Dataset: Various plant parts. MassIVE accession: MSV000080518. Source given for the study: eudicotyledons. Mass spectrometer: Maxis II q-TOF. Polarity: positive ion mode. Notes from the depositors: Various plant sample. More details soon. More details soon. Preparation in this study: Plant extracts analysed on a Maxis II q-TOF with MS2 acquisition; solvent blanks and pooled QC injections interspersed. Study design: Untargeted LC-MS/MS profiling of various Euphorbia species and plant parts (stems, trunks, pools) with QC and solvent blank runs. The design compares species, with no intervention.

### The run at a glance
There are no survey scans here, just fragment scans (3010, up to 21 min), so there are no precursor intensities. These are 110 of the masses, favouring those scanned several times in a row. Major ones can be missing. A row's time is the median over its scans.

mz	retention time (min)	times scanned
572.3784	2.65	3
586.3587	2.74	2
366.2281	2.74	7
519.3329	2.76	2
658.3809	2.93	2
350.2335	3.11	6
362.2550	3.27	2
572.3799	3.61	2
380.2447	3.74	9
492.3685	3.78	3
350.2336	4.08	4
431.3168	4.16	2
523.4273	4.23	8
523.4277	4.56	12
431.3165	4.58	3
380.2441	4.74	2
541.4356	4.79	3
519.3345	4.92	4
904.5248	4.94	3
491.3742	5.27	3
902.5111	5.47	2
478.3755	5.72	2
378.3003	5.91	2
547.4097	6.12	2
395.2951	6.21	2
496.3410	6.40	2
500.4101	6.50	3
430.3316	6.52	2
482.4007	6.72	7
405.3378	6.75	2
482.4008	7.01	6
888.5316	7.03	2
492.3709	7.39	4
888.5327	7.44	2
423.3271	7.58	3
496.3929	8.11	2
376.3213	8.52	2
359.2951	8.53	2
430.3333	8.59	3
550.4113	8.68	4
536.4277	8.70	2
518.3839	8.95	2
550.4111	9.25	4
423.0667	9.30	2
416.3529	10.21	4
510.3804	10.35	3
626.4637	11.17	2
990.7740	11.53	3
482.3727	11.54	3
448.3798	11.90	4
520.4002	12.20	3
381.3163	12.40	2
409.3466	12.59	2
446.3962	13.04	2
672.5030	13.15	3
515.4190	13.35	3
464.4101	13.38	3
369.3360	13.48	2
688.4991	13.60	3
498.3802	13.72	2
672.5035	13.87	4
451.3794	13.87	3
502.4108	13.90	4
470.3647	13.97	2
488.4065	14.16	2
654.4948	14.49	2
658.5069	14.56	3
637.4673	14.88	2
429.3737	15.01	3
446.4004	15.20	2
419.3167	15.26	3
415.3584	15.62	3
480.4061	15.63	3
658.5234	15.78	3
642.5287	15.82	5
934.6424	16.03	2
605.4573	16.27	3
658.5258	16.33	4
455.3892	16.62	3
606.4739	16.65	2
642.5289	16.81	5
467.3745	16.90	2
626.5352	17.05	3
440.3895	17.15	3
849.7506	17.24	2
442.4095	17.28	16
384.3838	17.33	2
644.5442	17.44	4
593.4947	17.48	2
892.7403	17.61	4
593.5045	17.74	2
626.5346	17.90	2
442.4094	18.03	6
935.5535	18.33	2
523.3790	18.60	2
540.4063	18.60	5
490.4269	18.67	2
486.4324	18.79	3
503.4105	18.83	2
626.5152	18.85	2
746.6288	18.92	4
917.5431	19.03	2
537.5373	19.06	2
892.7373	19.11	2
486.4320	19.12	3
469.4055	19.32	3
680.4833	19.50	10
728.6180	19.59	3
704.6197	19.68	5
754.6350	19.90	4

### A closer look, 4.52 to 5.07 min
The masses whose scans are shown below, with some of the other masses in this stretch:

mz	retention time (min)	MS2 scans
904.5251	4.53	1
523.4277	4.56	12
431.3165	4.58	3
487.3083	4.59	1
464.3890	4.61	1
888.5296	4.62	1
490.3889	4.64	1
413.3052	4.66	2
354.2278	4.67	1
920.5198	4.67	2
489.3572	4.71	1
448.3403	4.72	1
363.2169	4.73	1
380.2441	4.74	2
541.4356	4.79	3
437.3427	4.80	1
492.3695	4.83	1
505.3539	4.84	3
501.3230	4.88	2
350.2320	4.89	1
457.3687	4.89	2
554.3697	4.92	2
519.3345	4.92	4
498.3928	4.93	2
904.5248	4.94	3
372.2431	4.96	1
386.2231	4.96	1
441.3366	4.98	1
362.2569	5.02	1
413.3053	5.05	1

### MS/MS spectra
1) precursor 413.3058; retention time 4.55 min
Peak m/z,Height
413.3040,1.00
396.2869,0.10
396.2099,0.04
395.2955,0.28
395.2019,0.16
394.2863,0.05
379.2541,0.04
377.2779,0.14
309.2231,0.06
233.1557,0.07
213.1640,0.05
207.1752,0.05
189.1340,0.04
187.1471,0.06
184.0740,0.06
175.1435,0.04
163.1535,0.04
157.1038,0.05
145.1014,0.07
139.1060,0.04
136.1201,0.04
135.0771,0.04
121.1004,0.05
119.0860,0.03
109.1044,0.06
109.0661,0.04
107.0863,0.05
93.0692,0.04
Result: Likely formula C27H40O3 ([M+H]+, ion C27H41O3+).

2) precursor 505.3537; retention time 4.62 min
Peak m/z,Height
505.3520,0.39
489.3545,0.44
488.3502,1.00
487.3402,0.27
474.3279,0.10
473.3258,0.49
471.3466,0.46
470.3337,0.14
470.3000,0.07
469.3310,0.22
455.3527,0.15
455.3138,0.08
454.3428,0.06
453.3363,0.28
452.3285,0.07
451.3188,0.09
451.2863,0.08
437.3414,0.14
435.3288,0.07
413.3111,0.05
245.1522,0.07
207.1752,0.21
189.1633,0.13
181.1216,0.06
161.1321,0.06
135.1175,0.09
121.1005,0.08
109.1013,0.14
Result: Tentative composition C30H49O6+. Confidence 0.66.
Peak assignments:
  109.1013: C8H13+
  181.1216: C11H17O2+
  189.1633: C14H21+
  207.1752: C14H23O+
  245.1522: C16H21O2+
  451.3188: C30H43O3+ loss of 3 H2O
  455.3138: C29H43O4+
  469.3310: C30H45O4+ loss of 2 H2O
  473.3258: C29H45O5+ loss of CH4O
  487.3402: C30H47O5+ loss of H2O
  488.3502: C30H48O5+•
  505.3520: C30H49O6+ precursor

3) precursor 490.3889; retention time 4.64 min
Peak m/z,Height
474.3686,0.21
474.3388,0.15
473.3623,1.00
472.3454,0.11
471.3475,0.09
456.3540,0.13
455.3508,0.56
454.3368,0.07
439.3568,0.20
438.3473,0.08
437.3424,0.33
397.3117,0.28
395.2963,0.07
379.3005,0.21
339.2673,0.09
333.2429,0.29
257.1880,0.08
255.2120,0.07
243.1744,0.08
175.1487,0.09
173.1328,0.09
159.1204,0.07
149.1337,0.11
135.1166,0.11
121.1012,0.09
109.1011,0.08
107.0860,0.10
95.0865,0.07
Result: Ion formula C30H52NO4+; adduct and structure open. Confidence 0.99.
Peak assignments:
  95.0865: C7H11+
  107.0860: C8H11+
  109.1011: C8H13+
  173.1328: C13H17+
  243.1744: C17H23O+
  255.2120: C19H27+
  333.2429: C21H33O3+
  379.3005: C27H39O+
  395.2963: C27H39O2+
  397.3117: C27H41O2+
  437.3424: C30H45O2+ loss of 2 H2O + NH3
  455.3508: C30H47O3+ loss of H2O + NH3
  473.3623: C30H49O4+ loss of NH3

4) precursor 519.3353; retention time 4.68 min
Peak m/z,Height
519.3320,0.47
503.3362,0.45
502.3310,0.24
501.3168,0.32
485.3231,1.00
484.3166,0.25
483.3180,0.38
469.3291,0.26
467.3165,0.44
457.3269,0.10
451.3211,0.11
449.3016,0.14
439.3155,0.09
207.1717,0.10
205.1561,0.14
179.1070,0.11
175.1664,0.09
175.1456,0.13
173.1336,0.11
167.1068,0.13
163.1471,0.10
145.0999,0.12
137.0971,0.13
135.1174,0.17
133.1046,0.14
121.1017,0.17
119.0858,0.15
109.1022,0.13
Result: Tentative composition C30H47O7+. Another ion of the same compound would help confirm this.

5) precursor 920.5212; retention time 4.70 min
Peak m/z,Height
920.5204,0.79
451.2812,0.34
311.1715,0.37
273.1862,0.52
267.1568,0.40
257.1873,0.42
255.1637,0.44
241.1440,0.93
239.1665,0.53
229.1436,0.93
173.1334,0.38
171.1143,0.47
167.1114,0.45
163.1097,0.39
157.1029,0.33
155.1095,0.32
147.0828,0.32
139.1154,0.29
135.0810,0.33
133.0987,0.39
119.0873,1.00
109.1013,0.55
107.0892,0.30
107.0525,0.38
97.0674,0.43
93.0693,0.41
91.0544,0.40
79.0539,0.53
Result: Tentative composition C45H78NO18+.

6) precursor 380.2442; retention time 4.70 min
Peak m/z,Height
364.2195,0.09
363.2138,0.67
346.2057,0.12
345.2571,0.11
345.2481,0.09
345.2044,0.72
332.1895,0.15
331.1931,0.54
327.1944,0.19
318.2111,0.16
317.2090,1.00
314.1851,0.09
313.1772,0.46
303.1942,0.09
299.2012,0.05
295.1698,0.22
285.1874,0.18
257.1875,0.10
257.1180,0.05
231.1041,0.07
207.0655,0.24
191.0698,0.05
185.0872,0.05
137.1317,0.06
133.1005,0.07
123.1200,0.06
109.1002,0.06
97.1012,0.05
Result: Tentative composition C21H34NO5+. Another ion of the same compound would help confirm this.

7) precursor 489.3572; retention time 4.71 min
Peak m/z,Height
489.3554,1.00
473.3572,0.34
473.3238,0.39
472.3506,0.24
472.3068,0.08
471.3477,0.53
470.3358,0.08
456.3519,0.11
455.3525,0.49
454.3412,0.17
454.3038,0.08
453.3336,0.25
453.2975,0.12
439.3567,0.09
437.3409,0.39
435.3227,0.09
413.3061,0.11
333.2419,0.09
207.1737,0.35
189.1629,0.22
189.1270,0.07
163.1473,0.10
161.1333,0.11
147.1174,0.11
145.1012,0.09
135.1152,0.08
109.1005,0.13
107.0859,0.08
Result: Ion formula C30H49O5+; adduct and structure open.

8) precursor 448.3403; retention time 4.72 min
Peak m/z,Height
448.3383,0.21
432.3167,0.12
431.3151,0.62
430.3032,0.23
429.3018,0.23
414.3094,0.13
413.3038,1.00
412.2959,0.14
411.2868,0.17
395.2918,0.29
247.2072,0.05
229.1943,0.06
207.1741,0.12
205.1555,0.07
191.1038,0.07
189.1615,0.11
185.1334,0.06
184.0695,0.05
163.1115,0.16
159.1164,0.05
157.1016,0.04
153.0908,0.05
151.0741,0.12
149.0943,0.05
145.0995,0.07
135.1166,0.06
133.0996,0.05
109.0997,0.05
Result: Likely formula C27H42O4 ([M+NH4]+, ion C27H46NO4+). Confidence 0.95.
Peak assignments:
  153.0908: C9H13O2+
  157.1016: C12H13+
  159.1164: C12H15+
  163.1115: C11H15O+
  185.1334: C14H17+
  207.1741: C14H23O+
  229.1943: C17H25+
  412.2959: C27H40O3+•
  413.3038: C27H41O3+ loss of H2O + NH3
  431.3151: C27H43O4+ loss of NH3
  448.3383: C27H46NO4+ precursor

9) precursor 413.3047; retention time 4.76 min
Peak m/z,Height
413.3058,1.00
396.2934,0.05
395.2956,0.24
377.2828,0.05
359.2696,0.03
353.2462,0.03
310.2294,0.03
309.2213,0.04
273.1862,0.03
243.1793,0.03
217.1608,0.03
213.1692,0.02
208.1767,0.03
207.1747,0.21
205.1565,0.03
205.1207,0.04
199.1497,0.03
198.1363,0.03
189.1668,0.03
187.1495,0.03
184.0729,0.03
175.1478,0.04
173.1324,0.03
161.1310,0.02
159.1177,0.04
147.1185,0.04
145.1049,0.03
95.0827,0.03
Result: Ion formula C27H41O3+; adduct and structure open. Confidence 0.95.
Peak assignments:
  159.1177: C12H15+
  173.1324: C13H17+
  207.1747: C14H23O+
  273.1862: C18H25O2+
  309.2213: C22H29O+
  310.2294: C22H30O+•
  353.2462: C24H33O2+ loss of C3H8O
  377.2828: C27H37O+ loss of 2 H2O
  395.2956: C27H39O2+ loss of H2O
  413.3058: C27H41O3+ precursor

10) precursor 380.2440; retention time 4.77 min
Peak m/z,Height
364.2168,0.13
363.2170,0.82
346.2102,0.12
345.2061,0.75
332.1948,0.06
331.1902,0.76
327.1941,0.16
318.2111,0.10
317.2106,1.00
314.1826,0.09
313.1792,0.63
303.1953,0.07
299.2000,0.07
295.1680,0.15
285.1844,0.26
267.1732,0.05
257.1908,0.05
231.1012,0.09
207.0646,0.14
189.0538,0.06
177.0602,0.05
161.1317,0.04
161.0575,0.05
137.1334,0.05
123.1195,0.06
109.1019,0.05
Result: Likely formula C21H30O5 ([M+NH4]+, ion C21H34NO5+). Confidence 0.99.
Peak assignments:
  109.1019: C8H13+
  137.1334: C10H17+
  189.0538: C11H9O3+
  207.0646: C11H11O4+
  257.1908: C18H25O+
  267.1732: C19H23O+
  285.1844: C19H25O2+
  295.1680: C20H23O2+
  299.2000: C20H27O2+
  303.1953: C19H27O3+ loss of C2H7NO2
  313.1792: C20H25O3+
  317.2106: C20H29O3+ loss of CH5NO2
  327.1941: C21H27O3+ loss of 2 H2O + NH3
  331.1902: C20H27O4+
  345.2061: C21H29O4+ loss of H2O + NH3
  363.2170: C21H31O5+ loss of NH3

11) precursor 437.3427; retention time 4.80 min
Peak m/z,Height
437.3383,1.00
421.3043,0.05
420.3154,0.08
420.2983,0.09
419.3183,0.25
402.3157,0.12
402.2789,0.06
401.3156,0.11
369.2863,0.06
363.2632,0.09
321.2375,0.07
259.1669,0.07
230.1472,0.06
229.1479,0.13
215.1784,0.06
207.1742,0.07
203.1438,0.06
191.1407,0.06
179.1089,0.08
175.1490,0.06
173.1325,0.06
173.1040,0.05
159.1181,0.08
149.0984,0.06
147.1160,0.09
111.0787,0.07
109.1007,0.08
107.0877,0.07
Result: Losses from the precursor: NH3 to 420.3154. By mass alone: 173.1325 C13H17+, 109.1007 C8H13+.

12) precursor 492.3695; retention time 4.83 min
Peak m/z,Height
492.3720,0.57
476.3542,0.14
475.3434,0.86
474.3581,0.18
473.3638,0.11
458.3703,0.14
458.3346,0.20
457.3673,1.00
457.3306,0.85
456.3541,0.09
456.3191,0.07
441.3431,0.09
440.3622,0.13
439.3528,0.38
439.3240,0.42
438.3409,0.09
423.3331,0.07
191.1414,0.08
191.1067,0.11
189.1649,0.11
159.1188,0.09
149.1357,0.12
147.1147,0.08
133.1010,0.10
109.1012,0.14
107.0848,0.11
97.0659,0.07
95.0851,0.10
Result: Losses from the precursor: NH3 to 475.3434, H2O to 474.3581, H2O + NH3 to 457.3306. By mass alone: 109.1012 C8H13+, 107.0848 C8H11+, 95.0851 C7H11+.

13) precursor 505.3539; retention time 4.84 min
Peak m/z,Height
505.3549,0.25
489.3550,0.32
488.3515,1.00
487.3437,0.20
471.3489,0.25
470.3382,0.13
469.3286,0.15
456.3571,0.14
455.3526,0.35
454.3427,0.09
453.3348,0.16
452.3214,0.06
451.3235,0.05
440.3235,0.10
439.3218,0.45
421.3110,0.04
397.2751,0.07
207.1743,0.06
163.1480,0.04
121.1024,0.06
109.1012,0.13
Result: Tentative composition C30H49O6+. Confidence 0.80.
Peak assignments:
  109.1012: C8H13+
  207.1743: C14H23O+
  421.3110: C29H41O2+
  439.3218: C29H43O3+
  469.3286: C30H45O4+ loss of 2 H2O
  470.3382: C30H46O4+•
  487.3437: C30H47O5+ loss of H2O
  488.3515: C30H48O5+•
  505.3549: C30H49O6+ precursor

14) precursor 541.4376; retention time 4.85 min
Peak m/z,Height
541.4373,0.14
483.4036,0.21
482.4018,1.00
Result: Ranked ion formulas (unconfirmed): C34H57N2O3+, score 0.35.

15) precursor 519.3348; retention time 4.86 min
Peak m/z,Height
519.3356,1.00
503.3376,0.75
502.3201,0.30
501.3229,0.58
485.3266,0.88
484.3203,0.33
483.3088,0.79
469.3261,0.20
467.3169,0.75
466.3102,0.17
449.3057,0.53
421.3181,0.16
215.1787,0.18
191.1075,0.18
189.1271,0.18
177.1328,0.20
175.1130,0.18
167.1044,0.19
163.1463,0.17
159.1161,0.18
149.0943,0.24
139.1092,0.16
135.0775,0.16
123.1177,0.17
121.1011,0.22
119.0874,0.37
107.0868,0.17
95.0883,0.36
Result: Losses from the precursor: H2O to 501.3229. By mass alone: 159.1161 C12H15+.

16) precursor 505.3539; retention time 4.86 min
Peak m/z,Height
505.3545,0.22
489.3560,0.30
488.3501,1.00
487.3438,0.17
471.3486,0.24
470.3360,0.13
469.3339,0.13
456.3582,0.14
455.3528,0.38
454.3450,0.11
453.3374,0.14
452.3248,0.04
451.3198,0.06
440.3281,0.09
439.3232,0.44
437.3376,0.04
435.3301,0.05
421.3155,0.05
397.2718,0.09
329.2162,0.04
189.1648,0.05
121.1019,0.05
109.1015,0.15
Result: Likely formula C30H48O6 ([M+H]+, ion C30H49O6+).

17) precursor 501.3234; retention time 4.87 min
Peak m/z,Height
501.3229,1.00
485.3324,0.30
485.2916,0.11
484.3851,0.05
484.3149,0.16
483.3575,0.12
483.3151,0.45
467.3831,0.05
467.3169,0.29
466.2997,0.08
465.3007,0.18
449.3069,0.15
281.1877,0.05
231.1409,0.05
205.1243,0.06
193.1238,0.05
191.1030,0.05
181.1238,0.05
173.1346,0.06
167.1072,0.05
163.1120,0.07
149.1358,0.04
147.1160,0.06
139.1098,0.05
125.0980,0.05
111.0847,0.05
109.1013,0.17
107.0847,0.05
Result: Ion formula C30H45O6+; adduct and structure open. This scan alone may not settle the call.

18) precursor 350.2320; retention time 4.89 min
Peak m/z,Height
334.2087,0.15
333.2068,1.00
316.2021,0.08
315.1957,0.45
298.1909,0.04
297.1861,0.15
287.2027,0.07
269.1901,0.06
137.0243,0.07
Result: Likely formula C20H28O4 ([M+NH4]+, ion C20H32NO4+). Confidence 0.97.
Peak assignments:
  137.0243: C7H5O3+
  269.1901: C19H25O+
  297.1861: C20H25O2+ loss of 2 H2O + NH3
  315.1957: C20H27O3+ loss of H2O + NH3
  333.2068: C20H29O4+ loss of NH3

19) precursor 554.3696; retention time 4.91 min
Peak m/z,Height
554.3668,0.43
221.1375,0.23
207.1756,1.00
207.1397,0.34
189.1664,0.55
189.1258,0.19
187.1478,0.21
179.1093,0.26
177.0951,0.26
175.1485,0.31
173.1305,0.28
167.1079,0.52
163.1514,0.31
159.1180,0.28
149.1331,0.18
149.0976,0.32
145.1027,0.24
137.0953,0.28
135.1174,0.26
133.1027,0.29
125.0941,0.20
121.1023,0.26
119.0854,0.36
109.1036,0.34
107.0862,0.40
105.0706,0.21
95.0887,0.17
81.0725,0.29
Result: Tentative composition C30H52NO8+.

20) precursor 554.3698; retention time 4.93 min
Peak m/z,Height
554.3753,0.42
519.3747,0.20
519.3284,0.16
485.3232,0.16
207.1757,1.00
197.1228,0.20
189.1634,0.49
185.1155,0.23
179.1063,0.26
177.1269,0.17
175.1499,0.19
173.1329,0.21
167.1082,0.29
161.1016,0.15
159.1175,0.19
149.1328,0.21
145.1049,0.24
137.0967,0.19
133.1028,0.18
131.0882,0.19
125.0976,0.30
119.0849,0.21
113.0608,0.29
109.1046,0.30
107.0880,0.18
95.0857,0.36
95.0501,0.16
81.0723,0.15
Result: Tentative composition C30H52NO8+.

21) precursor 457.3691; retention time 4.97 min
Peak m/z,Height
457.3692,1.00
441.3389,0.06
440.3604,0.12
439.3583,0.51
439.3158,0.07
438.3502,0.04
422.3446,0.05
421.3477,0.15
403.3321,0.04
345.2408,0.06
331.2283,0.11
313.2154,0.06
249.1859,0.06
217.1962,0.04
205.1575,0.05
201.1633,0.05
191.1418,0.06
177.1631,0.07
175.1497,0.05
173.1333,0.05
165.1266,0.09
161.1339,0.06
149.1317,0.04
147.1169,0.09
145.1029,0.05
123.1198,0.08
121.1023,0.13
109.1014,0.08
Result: Ion formula C30H49O3+; adduct and structure open. Confidence 1.00.
Peak assignments:
  109.1014: C8H13+
  165.1266: C11H17O+
  173.1333: C13H17+
  177.1631: C13H21+
  201.1633: C15H21+
  205.1575: C14H21O+
  217.1962: C16H25+
  249.1859: C16H25O2+
  313.2154: C21H29O2+
  331.2283: C21H31O3+
  345.2408: C22H33O3+
  421.3477: C30H45O+ loss of 2 H2O
  439.3583: C30H47O2+ loss of H2O
  457.3692: C30H49O3+ precursor

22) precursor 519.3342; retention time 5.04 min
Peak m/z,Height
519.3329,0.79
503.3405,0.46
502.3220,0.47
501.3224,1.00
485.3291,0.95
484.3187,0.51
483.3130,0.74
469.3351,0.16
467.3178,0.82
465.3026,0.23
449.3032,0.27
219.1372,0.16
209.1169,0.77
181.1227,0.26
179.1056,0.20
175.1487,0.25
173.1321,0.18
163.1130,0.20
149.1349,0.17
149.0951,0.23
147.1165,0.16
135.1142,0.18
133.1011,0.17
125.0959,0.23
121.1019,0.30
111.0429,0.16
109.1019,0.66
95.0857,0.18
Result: Tentative composition C30H47O7+. Another ion of the same compound would help confirm this. Confidence 0.86.
Peak assignments:
  95.0857: C7H11+
  109.1019: C8H13+
  125.0959: C8H13O+
  149.0951: C10H13O+
  173.1321: C13H17+
  179.1056: C11H15O2+
  181.1227: C11H17O2+
  209.1169: C12H17O3+
  219.1372: C14H19O2+
  483.3130: C30H43O5+ loss of 2 H2O
  484.3187: C30H44O5+•
  501.3224: C30H45O6+ loss of H2O
  519.3329: C30H47O7+ precursor

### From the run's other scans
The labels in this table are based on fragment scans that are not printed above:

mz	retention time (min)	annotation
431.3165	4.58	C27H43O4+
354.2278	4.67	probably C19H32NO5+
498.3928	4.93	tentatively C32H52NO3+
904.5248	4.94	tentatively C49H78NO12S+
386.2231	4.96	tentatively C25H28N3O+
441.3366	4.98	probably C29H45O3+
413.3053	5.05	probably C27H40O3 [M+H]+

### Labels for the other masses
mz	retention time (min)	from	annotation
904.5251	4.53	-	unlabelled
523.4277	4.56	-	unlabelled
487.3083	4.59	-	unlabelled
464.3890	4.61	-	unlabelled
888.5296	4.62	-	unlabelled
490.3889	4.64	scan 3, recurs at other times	C30H52NO4+ (perhaps background, or a peak's tail)
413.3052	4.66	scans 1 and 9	probably C27H40O3 [M+H]+
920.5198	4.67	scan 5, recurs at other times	tentatively C45H78NO18+ (perhaps background, or a peak's tail)
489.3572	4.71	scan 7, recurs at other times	probably C30H49O5+ (perhaps background, or a peak's tail)
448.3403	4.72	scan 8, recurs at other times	probably C27H42O4 [M+NH4]+ (perhaps background, or a peak's tail)
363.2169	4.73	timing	probably [M+H]+ of the molecule that gives 380.2441 (C21H30O5)
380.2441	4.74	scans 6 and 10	probably C21H30O5 [M+NH4]+
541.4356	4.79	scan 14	unlabelled
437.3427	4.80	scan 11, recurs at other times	unlabelled (perhaps background, or a peak's tail)
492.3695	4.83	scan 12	unlabelled
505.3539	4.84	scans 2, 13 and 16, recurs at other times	probably C30H48O6 [M+H]+ (perhaps background, or a peak's tail)
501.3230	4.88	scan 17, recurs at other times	probably C30H45O6+ (perhaps background, or a peak's tail)
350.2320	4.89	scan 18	probably C20H28O4 [M+NH4]+
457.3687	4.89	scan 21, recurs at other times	C30H49O3+ (perhaps background, or a peak's tail)
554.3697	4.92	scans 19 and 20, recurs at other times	tentatively C30H52NO8+ (perhaps background, or a peak's tail)
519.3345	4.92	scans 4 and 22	tentatively C30H47O7+
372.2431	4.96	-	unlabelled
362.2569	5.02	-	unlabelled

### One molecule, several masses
- At 4.74 min, 2 masses probably come from one molecule, C21H30O5: 380.2441 [M+NH4]+ and 363.2169 [M+H]+.